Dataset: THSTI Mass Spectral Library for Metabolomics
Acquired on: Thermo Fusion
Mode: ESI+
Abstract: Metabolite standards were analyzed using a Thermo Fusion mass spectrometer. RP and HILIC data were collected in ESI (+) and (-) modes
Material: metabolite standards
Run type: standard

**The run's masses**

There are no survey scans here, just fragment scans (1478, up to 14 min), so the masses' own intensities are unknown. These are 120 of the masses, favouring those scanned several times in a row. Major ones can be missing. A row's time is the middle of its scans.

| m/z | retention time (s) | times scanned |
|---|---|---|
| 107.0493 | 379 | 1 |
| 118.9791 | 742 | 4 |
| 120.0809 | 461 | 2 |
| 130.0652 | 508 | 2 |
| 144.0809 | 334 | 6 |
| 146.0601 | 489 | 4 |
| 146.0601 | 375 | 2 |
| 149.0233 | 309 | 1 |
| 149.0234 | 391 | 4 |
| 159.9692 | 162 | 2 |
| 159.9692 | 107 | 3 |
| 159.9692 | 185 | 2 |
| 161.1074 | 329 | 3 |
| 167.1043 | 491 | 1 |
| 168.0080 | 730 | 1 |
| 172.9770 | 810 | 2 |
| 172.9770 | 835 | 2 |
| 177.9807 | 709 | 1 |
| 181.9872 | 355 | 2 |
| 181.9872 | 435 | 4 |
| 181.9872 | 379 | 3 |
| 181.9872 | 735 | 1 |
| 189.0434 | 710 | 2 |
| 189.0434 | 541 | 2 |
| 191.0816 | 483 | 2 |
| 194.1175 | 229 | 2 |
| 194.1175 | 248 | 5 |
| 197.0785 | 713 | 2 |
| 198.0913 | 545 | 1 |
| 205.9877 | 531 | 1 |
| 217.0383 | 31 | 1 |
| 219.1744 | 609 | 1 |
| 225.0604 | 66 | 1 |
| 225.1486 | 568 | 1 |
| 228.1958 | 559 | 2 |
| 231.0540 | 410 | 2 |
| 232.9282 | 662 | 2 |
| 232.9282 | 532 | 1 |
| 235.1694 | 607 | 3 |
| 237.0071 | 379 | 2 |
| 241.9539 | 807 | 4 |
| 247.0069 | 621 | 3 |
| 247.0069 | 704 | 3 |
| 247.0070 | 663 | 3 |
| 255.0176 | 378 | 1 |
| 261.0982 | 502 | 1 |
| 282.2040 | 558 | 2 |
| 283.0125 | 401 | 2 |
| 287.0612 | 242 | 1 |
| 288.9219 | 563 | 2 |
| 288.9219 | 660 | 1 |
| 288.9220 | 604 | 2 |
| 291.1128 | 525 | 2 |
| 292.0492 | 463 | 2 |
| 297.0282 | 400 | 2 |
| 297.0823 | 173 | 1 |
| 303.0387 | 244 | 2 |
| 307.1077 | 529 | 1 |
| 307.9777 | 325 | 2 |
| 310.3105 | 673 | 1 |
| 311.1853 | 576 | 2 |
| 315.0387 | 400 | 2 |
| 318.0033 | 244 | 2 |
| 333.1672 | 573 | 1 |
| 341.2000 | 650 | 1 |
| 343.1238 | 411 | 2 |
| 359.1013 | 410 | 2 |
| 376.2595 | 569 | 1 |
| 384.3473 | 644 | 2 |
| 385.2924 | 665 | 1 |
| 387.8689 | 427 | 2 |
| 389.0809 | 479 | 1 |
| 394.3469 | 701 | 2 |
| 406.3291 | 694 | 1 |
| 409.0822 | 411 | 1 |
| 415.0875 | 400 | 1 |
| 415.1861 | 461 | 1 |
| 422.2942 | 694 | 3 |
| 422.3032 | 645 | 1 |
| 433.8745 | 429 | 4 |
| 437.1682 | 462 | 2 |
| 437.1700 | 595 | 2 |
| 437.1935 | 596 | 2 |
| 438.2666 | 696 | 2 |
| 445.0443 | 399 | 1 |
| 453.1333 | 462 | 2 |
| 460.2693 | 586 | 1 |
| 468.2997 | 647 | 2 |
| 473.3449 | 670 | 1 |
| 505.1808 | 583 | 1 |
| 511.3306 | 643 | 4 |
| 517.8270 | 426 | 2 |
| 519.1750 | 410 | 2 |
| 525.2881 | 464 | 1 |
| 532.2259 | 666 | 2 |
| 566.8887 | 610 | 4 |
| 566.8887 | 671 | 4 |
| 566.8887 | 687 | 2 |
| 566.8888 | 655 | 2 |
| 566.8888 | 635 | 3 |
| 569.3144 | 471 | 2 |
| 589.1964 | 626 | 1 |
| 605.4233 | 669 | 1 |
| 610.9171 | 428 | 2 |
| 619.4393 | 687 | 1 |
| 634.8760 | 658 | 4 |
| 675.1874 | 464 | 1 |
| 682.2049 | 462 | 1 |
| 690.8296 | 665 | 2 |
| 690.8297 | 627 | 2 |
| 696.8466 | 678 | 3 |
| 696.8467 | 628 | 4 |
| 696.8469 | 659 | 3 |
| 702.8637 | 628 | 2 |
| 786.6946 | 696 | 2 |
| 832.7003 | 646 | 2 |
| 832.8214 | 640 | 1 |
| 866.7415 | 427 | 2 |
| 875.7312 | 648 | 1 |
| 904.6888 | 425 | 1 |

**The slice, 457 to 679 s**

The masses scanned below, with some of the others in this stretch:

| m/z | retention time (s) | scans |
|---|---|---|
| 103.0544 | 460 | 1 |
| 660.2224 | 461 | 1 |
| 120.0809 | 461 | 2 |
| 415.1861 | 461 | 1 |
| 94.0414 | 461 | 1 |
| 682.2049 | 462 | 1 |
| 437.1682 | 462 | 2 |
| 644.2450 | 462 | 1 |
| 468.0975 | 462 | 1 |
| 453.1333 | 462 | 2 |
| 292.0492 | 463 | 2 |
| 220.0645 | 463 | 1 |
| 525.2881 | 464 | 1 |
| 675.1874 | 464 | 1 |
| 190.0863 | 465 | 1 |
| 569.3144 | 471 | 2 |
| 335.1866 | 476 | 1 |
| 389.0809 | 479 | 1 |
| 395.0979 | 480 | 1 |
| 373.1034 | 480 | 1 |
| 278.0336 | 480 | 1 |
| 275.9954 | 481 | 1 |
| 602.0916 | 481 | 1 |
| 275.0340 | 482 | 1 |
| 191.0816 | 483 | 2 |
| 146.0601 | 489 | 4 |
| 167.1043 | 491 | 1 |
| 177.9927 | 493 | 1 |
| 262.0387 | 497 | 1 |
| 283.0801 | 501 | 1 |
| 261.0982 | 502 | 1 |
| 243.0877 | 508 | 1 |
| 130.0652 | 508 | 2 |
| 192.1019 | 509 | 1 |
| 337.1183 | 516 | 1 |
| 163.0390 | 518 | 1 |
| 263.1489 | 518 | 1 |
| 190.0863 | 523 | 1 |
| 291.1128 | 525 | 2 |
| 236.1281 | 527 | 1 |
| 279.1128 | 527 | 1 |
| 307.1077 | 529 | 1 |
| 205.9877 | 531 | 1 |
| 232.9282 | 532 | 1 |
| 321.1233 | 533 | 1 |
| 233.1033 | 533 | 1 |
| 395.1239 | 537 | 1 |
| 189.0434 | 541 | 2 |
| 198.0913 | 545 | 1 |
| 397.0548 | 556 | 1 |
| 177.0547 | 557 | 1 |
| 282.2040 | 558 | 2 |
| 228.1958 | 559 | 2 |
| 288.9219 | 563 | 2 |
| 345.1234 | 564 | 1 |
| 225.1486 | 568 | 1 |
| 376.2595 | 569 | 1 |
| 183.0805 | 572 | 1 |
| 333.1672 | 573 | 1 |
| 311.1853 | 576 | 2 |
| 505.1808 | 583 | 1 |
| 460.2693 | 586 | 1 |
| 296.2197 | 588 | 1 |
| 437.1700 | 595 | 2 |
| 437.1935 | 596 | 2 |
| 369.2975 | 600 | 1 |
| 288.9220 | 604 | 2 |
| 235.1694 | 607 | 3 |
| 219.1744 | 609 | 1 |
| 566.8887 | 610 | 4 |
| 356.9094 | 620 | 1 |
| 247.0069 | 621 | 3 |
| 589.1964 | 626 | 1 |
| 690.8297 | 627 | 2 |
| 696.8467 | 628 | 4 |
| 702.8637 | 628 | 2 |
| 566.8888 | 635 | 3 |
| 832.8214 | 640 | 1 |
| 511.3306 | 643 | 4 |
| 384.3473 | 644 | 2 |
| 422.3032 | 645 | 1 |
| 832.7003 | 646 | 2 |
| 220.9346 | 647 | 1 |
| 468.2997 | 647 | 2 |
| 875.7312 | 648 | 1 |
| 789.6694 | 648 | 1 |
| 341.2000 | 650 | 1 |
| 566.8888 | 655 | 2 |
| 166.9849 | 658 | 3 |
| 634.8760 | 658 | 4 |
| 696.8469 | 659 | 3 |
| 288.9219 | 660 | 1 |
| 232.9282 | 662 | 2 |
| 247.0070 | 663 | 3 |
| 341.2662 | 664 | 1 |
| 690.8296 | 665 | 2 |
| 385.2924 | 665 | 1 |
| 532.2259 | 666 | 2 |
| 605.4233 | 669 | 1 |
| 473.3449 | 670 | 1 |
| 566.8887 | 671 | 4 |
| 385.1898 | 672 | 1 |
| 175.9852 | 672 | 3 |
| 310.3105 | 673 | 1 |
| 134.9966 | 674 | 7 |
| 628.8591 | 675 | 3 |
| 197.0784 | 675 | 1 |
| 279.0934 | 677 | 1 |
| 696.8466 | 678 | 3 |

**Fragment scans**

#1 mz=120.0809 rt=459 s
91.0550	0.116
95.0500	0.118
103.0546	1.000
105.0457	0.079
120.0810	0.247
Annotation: Ion formula C8H10N+; adduct and structure open. Confidence 1.00.
Annotated peaks:
  120.0810 C8H10N+ precursor
  103.0546 C8H7+ (loss of NH3)
  91.0550 C7H7+ (loss of CH3N)

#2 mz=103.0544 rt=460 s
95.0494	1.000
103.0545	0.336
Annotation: Tentative composition C8H7+. Some main peaks are unassigned, so the spectrum may be mixed.

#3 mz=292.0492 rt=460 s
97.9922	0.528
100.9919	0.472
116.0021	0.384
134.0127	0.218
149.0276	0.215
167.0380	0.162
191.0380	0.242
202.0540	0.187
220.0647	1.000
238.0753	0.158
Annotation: Likely calcium adduct ion: CaC12H14NO5+. Confidence 0.81.

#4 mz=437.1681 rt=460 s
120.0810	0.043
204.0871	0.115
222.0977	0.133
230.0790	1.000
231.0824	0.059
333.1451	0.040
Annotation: Ion formula C22H26N2NaO6+; adduct and structure open. Confidence 0.94.
Annotated peaks:
  333.1451 C17H21N2O5+
  230.0790 C11H13NNaO3+
  222.0977 C8H16NO6+
  204.0871 C8H14NO5+
  120.0810 C8H10N+

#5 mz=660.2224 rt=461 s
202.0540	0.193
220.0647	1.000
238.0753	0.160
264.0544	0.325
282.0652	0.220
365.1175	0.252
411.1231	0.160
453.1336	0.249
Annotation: Formula candidates: C31H38N3O11S+ 0.16. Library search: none.

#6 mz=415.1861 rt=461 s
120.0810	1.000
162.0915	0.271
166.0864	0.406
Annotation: Ion formula C22H27N2O6+; adduct and structure open. Confidence 0.98. Likely class: Carboxylic acids and derivatives.
Annotated peaks:
  166.0864 C9H12NO2+
  162.0915 C10H12NO+
  120.0810 C8H10N+

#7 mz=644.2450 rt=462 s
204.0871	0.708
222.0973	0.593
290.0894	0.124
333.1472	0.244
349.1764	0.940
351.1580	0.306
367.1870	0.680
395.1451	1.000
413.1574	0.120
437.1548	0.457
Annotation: Formula candidates: C31H38N3O12+ 0.16. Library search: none.

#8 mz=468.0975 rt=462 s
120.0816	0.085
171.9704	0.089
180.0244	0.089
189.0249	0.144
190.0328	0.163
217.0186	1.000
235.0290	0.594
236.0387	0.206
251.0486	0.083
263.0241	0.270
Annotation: No confident formula. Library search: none.

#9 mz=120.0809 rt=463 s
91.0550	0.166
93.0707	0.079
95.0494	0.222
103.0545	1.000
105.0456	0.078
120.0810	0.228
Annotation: Ion formula C8H10N+; adduct and structure open. Confidence 1.00.
Annotated peaks:
  120.0810 C8H10N+ precursor
  103.0545 C8H7+ (loss of NH3)
  93.0707 C7H9+ (loss of HCN)
  91.0550 C7H7+ (loss of CH3N)

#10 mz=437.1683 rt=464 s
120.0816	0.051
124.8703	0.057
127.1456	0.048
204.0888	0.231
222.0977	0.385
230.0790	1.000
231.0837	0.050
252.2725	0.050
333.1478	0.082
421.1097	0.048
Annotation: Ion formula C22H26N2NaO6+; adduct and structure open. Confidence 0.94.
Annotated peaks:
  333.1478 C20H22NaO3+
  230.0790 C11H13NNaO3+
  222.0977 C8H16NO6+
  204.0888 C11H12N2O2+•
  120.0816 C8H10N+

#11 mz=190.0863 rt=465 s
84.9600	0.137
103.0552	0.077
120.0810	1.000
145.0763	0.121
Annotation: C11H12NO2+; most likely C11H11NO2 as [M+H]+. No structure assigned. Confidence 0.98.
Annotated peaks:
  120.0810 C8H10N+ (loss of C3H2O2)
  103.0552 C8H7+ (loss of C3H5NO2)

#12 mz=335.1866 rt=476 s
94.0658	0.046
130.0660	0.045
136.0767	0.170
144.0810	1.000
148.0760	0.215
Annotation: Formula candidates: C20H23N4O+ 0.69. If right, neutral C20H22N4O, [M+H]+. Under C20H23N4O+: fragment formulas: 148.0760 C9H10NO+, 144.0810 C10H10N+, 136.0767 C8H10NO+, 130.0660 C9H8N+, 94.0658 C6H8N+. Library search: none.

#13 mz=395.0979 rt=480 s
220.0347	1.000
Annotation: No confident formula. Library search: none.

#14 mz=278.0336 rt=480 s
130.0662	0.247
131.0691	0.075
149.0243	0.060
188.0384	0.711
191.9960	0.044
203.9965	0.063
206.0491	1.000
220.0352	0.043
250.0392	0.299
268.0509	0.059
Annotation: Likely calcium adduct ion: CaC11H12NO5+. Confidence 0.56.

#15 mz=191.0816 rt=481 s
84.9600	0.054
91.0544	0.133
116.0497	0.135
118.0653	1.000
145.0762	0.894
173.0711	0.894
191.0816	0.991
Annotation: C10H11N2O2+; most likely C10H10N2O2 as [M+H]+. No structure assigned. Confidence 0.91.
Structure candidates for C10H10N2O2 [M+H]+, most likely first:
  6,7-dimethyl-1,4-dihydroquinoxaline-2,3-dione, Cc1cc2[nH]c(=O)c(=O)[nH]c2cc1C 0.13
  other 0.87
Annotated peaks:
  191.0816 C10H11N2O2+ precursor
  173.0711 C10H9N2O+ (loss of H2O)
  145.0762 C9H9N2+ (loss of CH2O2)
  118.0653 C8H8N+ (loss of C2H3NO2)
  116.0497 C8H6N+ (loss of C2H5NO2)
  91.0544 C7H7+

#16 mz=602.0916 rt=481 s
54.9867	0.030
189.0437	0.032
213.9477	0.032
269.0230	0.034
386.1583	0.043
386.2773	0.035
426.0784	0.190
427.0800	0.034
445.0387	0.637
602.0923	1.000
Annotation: Tentatively Relcovaptan, COc1ccc(S(=O)(=O)N2c3ccc(Cl)cc3C(O)(c3ccccc3Cl)C2C(=O)N2CCCC2C(N)=O)cc1OC or a related isomer (C28H27Cl2N3O7S, [M+H-H2O]+). Confidence 0.56.
Annotated peaks:
  602.0923 C28H26Cl2N3O6S+ precursor
  386.1583 C25H24NOS+
  189.0437 C7H10ClN2O2+

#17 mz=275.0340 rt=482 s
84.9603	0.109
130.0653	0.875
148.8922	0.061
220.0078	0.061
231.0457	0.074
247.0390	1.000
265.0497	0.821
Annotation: Precursor loses CO to 247.0390. No confident formula. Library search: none.

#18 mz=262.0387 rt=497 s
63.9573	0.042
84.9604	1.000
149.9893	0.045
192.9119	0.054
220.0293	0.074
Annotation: Likely inorganic or metal-containing ion. Confidence 0.65.

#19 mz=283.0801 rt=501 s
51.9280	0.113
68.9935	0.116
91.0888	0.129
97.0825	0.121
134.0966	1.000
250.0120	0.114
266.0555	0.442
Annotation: Tentative composition C12H12N4NaO3+. Another ion of the same compound would help confirm this.

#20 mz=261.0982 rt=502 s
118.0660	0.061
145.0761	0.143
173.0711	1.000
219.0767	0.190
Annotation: Tentative composition C12H13N4O3+. Confidence 0.85.
Structure candidates for C12H12N4O3 [M+H]+, most likely first:
  Cc1cc(N)c(N=C2NC(=O)NC(=O)C2=O)cc1C 0.11
  Cc1cccc(N(C=O)c2c(O)nc(N)[nH]c2=O)c1 0.04
  other 0.85
Annotated peaks:
  219.0767 C11H11N2O3+ (loss of CH2N2)
  173.0711 C10H9N2O+ (loss of C2H4N2O2)
  145.0761 C9H9N2+
  118.0660 C8H8N+

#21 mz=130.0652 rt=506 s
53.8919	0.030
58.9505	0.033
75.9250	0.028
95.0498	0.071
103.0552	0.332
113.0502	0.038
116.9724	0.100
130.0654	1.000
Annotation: Ion formula C9H8N+; adduct and structure open. Confidence 1.00.
Annotated peaks:
  130.0654 C9H8N+ precursor
  103.0552 C8H7+ (loss of HCN)

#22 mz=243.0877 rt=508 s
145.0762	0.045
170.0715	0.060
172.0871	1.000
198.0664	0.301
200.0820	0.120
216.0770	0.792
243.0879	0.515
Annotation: C12H10N4O2, seen as [M+H]+. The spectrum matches lumichrome, Cc1cc2nc3[nH]c(=O)[nH]c(=O)c3nc2cc1C (MSI level 2). Belongs to Organoheterocyclic compounds > Pteridines and derivatives.
Annotated peaks:
  243.0879 C12H11N4O2+ precursor
  216.0770 C11H10N3O2+ (loss of HCN)
  200.0820 C11H10N3O+ (loss of HNCO)
  198.0664 C11H8N3O+ (loss of CH3NO)
  172.0871 C10H10N3+ (loss of C2HNO2)
  170.0715 C10H8N3+ (loss of C2H3NO2)
  145.0762 C9H9N2+ (loss of C3H2N2O2)

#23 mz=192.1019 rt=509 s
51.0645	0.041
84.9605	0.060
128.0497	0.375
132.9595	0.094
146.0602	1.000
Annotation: Ion formula C11H14NO2+; adduct and structure open. Confidence 0.97.
Annotated peaks:
  146.0602 C9H8NO+ (loss of C2H6O)
  128.0497 C9H6N+

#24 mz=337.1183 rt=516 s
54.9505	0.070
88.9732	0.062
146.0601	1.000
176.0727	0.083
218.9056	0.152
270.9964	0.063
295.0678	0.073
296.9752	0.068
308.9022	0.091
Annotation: Tentative composition C19H17N2O4+. Confidence 0.71.
Annotated peaks:
  146.0601 C9H8NO+

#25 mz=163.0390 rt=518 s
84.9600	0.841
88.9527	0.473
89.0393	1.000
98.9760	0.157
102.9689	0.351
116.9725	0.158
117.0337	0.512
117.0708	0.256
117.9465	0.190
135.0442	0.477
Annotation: C9H7O3+; most likely C9H6O3 as [M+H]+. No structure assigned. Some main peaks are unassigned, so the spectrum may be mixed.

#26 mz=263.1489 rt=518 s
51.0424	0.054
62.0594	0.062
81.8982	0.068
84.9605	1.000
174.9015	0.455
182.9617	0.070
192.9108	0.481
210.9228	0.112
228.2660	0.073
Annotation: Tentative composition C12H23O6+. Another ion of the same compound would help confirm this. Some main peaks are unassigned, so the spectrum may be mixed.

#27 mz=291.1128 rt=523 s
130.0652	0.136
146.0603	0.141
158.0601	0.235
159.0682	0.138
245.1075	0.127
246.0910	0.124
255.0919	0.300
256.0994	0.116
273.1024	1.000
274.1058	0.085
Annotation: C18H15N2O2+; most likely C18H14N2O2 as [M+H]+. No structure assigned. Confidence 0.95.
Annotated peaks:
  273.1024 C18H13N2O+ (loss of H2O)
  256.0994 C18H12N2+•
  255.0919 C18H11N2+ (loss of 2 H2O)
  246.0910 C17H12NO+ (loss of CH3NO)
  245.1075 C17H13N2+ (loss of CH2O2)
  159.0682 C10H9NO+•
  158.0601 C10H8NO+
  146.0603 C9H8NO+
  130.0652 C9H8N+

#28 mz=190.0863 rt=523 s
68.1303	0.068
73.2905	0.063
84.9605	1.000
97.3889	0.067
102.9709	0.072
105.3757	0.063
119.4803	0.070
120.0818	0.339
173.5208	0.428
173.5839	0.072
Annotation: Tentative composition C11H12NO2+. Some main peaks are unassigned, so the spectrum may be mixed.

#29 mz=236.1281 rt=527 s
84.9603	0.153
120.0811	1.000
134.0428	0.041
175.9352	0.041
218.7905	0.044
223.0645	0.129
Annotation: C13H18NO3+; most likely C13H17NO3 as [M+H]+. No structure assigned. Confidence 0.84.
Structure candidates for C13H17NO3 [M+H]+, most likely first:
  Phe-C4:0, CCCC(=O)NC(Cc1ccccc1)C(=O)O 0.10
  other 0.90
Annotated peaks:
  120.0811 C8H10N+

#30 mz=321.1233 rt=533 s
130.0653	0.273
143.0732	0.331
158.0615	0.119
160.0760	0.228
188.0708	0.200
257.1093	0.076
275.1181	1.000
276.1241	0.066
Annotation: C19H17N2O3+; most likely C19H16N2O3 as [M+H]+. No structure assigned. Confidence 0.96. Likely class: Indoles and derivatives.
Annotated peaks:
  275.1181 C18H15N2O+ (loss of CH2O2)
  188.0708 C11H10NO2+
  160.0760 C10H10NO+
  143.0732 C10H9N+•
  130.0653 C9H8N+

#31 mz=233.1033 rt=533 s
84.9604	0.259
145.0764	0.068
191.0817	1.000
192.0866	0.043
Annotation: Tentative composition C11H13N4O2+. Confidence 0.71.
Annotated peaks:
  191.0817 C10H11N2O2+ (loss of CH2N2)
  145.0764 C9H9N2+ (loss of C2H4N2O2)

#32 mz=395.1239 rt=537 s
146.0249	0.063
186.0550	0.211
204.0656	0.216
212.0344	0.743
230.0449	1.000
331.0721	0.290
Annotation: C21H19N2O6+; most likely C21H18N2O6 as [M+H]+. No structure assigned. Confidence 0.97. Likely class: Benzene and substituted derivatives.
Annotated peaks:
  331.0721 C19H11N2O4+
  230.0449 C12H8NO4+
  204.0656 C11H10NO3+
  186.0550 C11H8NO2+

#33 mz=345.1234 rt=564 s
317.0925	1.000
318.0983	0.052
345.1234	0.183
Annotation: C21H17N2O3+; most likely C21H16N2O3 as [M+H]+. No structure assigned. Confidence 0.74.
Annotated peaks:
  345.1234 C21H17N2O3+ precursor
  317.0925 C19H13N2O3+ (loss of C2H4)

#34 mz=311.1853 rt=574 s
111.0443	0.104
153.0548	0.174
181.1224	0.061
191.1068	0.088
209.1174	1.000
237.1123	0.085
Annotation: C17H27O5+; most likely C17H26O5 as [M+H]+. No structure assigned. Confidence 0.90.
Annotated peaks:
  237.1123 C13H17O4+ (loss of C4H10O)
  209.1174 C12H17O3+
  191.1068 C12H15O2+
  181.1224 C11H17O2+
  153.0548 C8H9O3+
  111.0443 C6H7O2+

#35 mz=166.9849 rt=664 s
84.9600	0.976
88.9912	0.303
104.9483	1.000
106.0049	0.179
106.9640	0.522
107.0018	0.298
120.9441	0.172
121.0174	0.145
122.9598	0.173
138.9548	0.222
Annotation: Likely inorganic or metal-containing ion. Confidence 0.80.

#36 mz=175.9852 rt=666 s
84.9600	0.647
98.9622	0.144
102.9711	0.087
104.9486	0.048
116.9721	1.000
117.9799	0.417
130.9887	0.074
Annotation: Likely inorganic or metal-containing ion. Confidence 0.80.

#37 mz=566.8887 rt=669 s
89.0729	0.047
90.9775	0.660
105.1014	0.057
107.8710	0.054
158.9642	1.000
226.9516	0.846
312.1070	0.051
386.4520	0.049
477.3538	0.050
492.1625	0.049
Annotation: Likely salt cluster ion. Confidence 0.80.

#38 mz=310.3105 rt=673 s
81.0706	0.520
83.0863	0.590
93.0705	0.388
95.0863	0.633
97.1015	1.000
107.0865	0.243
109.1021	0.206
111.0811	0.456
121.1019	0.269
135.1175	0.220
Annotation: Tentatively the lipid FA 20:1 amide (C20H39NO, [M+H]+). A better scan would help confirm this. Confidence 0.64.
Annotated peaks:
  135.1175 C10H15+
  121.1019 C9H13+
  111.0811 C7H11O+
  109.1021 C8H13+
  107.0865 C8H11+
  97.1015 C7H13+
  95.0863 C7H11+
  93.0705 C7H9+
  83.0863 C6H11+
  81.0706 C6H9+

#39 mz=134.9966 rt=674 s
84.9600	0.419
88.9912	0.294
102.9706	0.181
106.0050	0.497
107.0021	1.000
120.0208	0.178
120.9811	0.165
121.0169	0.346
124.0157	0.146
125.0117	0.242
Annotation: Likely calcium adduct ion: CaC2H7O4+. Confidence 0.91.

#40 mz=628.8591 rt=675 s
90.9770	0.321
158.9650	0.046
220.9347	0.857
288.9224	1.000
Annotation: Likely inorganic or metal-containing ion. Confidence 0.80.

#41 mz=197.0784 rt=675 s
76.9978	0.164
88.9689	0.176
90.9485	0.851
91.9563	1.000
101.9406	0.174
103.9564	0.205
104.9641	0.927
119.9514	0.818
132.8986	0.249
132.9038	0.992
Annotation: Likely inorganic or metal-containing ion. A better scan would help confirm this. Confidence 0.78.

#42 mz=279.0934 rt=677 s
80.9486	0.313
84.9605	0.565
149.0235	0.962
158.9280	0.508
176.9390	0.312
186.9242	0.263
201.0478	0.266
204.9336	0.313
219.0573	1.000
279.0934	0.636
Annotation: Ion formula C18H16OP+; adduct and structure open. Some main peaks are unassigned, so the spectrum may be mixed.

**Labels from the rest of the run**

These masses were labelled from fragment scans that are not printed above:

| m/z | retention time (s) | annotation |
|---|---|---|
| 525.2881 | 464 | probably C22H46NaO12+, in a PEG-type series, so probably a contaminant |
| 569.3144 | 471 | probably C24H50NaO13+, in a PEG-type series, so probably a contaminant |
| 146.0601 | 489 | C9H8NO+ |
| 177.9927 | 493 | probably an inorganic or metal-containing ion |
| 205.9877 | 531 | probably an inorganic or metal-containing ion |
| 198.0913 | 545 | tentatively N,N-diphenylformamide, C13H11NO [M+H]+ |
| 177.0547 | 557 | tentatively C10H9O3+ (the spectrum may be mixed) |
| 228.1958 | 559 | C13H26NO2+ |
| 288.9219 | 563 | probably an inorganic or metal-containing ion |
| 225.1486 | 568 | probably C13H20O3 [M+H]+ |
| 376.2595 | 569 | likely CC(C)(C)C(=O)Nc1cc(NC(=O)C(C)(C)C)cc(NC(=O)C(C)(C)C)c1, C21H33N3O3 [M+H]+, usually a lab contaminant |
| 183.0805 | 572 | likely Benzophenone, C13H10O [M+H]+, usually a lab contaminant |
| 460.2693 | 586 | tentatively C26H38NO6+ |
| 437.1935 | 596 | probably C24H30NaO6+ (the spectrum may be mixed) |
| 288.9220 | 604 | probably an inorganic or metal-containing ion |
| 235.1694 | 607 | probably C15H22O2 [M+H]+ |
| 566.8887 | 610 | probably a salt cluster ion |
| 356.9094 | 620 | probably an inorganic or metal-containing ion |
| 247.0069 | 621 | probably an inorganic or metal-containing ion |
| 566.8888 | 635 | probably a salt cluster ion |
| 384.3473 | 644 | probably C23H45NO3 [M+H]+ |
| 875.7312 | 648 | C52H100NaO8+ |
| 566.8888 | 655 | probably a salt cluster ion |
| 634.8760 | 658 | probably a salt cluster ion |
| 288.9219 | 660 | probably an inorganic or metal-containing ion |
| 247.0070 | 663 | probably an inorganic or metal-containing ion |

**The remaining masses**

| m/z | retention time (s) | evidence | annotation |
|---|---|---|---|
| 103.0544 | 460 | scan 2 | tentatively C8H7+ (the spectrum may be mixed) |
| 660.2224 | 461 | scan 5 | unassigned |
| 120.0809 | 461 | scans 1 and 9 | C8H10N+ |
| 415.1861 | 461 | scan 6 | C22H27N2O6+ |
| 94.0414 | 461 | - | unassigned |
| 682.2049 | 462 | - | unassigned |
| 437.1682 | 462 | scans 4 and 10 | C22H26N2NaO6+ |
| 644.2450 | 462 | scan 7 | unassigned |
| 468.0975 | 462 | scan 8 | unassigned |
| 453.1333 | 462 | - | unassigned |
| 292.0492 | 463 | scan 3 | probably a calcium adduct ion |
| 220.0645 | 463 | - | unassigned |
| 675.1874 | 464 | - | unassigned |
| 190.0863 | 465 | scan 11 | probably C11H11NO2 [M+H]+ |
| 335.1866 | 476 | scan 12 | unassigned |
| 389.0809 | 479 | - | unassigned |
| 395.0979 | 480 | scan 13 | unassigned |
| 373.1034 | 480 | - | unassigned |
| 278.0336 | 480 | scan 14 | probably a calcium adduct ion |
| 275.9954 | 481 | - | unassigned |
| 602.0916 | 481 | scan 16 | tentatively Relcovaptan or an isomer, C28H27Cl2N3O7S [M+H-H2O]+ |
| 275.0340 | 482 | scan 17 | unassigned |
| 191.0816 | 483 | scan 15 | probably C10H10N2O2 [M+H]+ |
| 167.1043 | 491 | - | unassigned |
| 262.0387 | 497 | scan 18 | probably an inorganic or metal-containing ion |
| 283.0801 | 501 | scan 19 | tentatively C12H12N4NaO3+ |
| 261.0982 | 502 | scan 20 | tentatively C12H13N4O3+ |
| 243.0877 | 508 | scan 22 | putatively lumichrome, C12H10N4O2 [M+H]+ |
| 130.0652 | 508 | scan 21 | C9H8N+ |
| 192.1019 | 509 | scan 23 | C11H14NO2+ |
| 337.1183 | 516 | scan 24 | tentatively C19H17N2O4+ |
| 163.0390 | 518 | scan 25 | probably C9H6O3 [M+H]+ (the spectrum may be mixed) |
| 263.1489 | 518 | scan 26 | tentatively C12H23O6+ (the spectrum may be mixed) |
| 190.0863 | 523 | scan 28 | tentatively C11H12NO2+ (the spectrum may be mixed) |
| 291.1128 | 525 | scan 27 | probably C18H14N2O2 [M+H]+ |
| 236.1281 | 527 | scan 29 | probably C13H17NO3 [M+H]+ |
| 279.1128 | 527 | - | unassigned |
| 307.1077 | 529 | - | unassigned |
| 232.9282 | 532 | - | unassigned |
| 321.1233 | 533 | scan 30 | probably C19H16N2O3 [M+H]+ |
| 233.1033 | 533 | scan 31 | tentatively C11H13N4O2+ |
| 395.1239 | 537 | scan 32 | probably C21H18N2O6 [M+H]+ |
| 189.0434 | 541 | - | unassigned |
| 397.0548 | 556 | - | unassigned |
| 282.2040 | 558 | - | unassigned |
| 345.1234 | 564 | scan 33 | probably C21H16N2O3 [M+H]+ |
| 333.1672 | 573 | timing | probably [M+Na]+ of the molecule that gives 311.1853 (C17H26O5) |
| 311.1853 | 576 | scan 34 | probably C17H26O5 [M+H]+ |
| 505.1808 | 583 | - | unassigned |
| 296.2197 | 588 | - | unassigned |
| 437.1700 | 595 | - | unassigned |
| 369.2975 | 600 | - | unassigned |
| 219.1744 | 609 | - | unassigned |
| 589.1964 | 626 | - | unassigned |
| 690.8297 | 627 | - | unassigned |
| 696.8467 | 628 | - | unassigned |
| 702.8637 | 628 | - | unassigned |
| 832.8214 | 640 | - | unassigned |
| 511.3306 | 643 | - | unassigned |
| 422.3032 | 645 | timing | probably [M+K]+ of the molecule that gives 384.3473 (C23H45NO3) |
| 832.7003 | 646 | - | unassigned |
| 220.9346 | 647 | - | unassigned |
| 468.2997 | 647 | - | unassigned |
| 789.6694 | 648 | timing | probably [2M+Na]+ of the molecule that gives 384.3473 (C23H45NO3) |
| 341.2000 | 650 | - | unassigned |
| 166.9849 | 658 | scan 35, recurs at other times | probably an inorganic or metal-containing ion (perhaps background, or a peak's tail) |
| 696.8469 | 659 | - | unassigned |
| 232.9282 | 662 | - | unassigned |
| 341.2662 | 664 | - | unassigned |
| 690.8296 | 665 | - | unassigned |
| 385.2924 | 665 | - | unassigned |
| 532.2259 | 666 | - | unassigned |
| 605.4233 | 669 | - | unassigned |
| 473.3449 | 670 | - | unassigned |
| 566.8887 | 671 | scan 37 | probably a salt cluster ion |
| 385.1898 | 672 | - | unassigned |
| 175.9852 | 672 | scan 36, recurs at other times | probably an inorganic or metal-containing ion (perhaps background, or a peak's tail) |
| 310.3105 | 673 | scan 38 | tentatively FA 20:1 amide, C20H39NO [M+H]+ |
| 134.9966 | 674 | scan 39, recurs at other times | probably a calcium adduct ion (perhaps background, or a peak's tail) |
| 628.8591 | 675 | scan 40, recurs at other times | probably an inorganic or metal-containing ion (perhaps background, or a peak's tail) |
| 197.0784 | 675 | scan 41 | probably an inorganic or metal-containing ion |
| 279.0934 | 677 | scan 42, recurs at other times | probably C18H16OP+ (the spectrum may be mixed) (perhaps background, or a peak's tail) |
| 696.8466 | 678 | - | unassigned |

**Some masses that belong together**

- At 576 s, 2 masses probably come from one molecule, C17H26O5: 311.1853 [M+H]+ and 333.1672 [M+Na]+.
- At 644 s, 3 masses probably come from one molecule, C23H45NO3: 384.3473 [M+H]+, 422.3032 [M+K]+ and 789.6694 [2M+Na]+.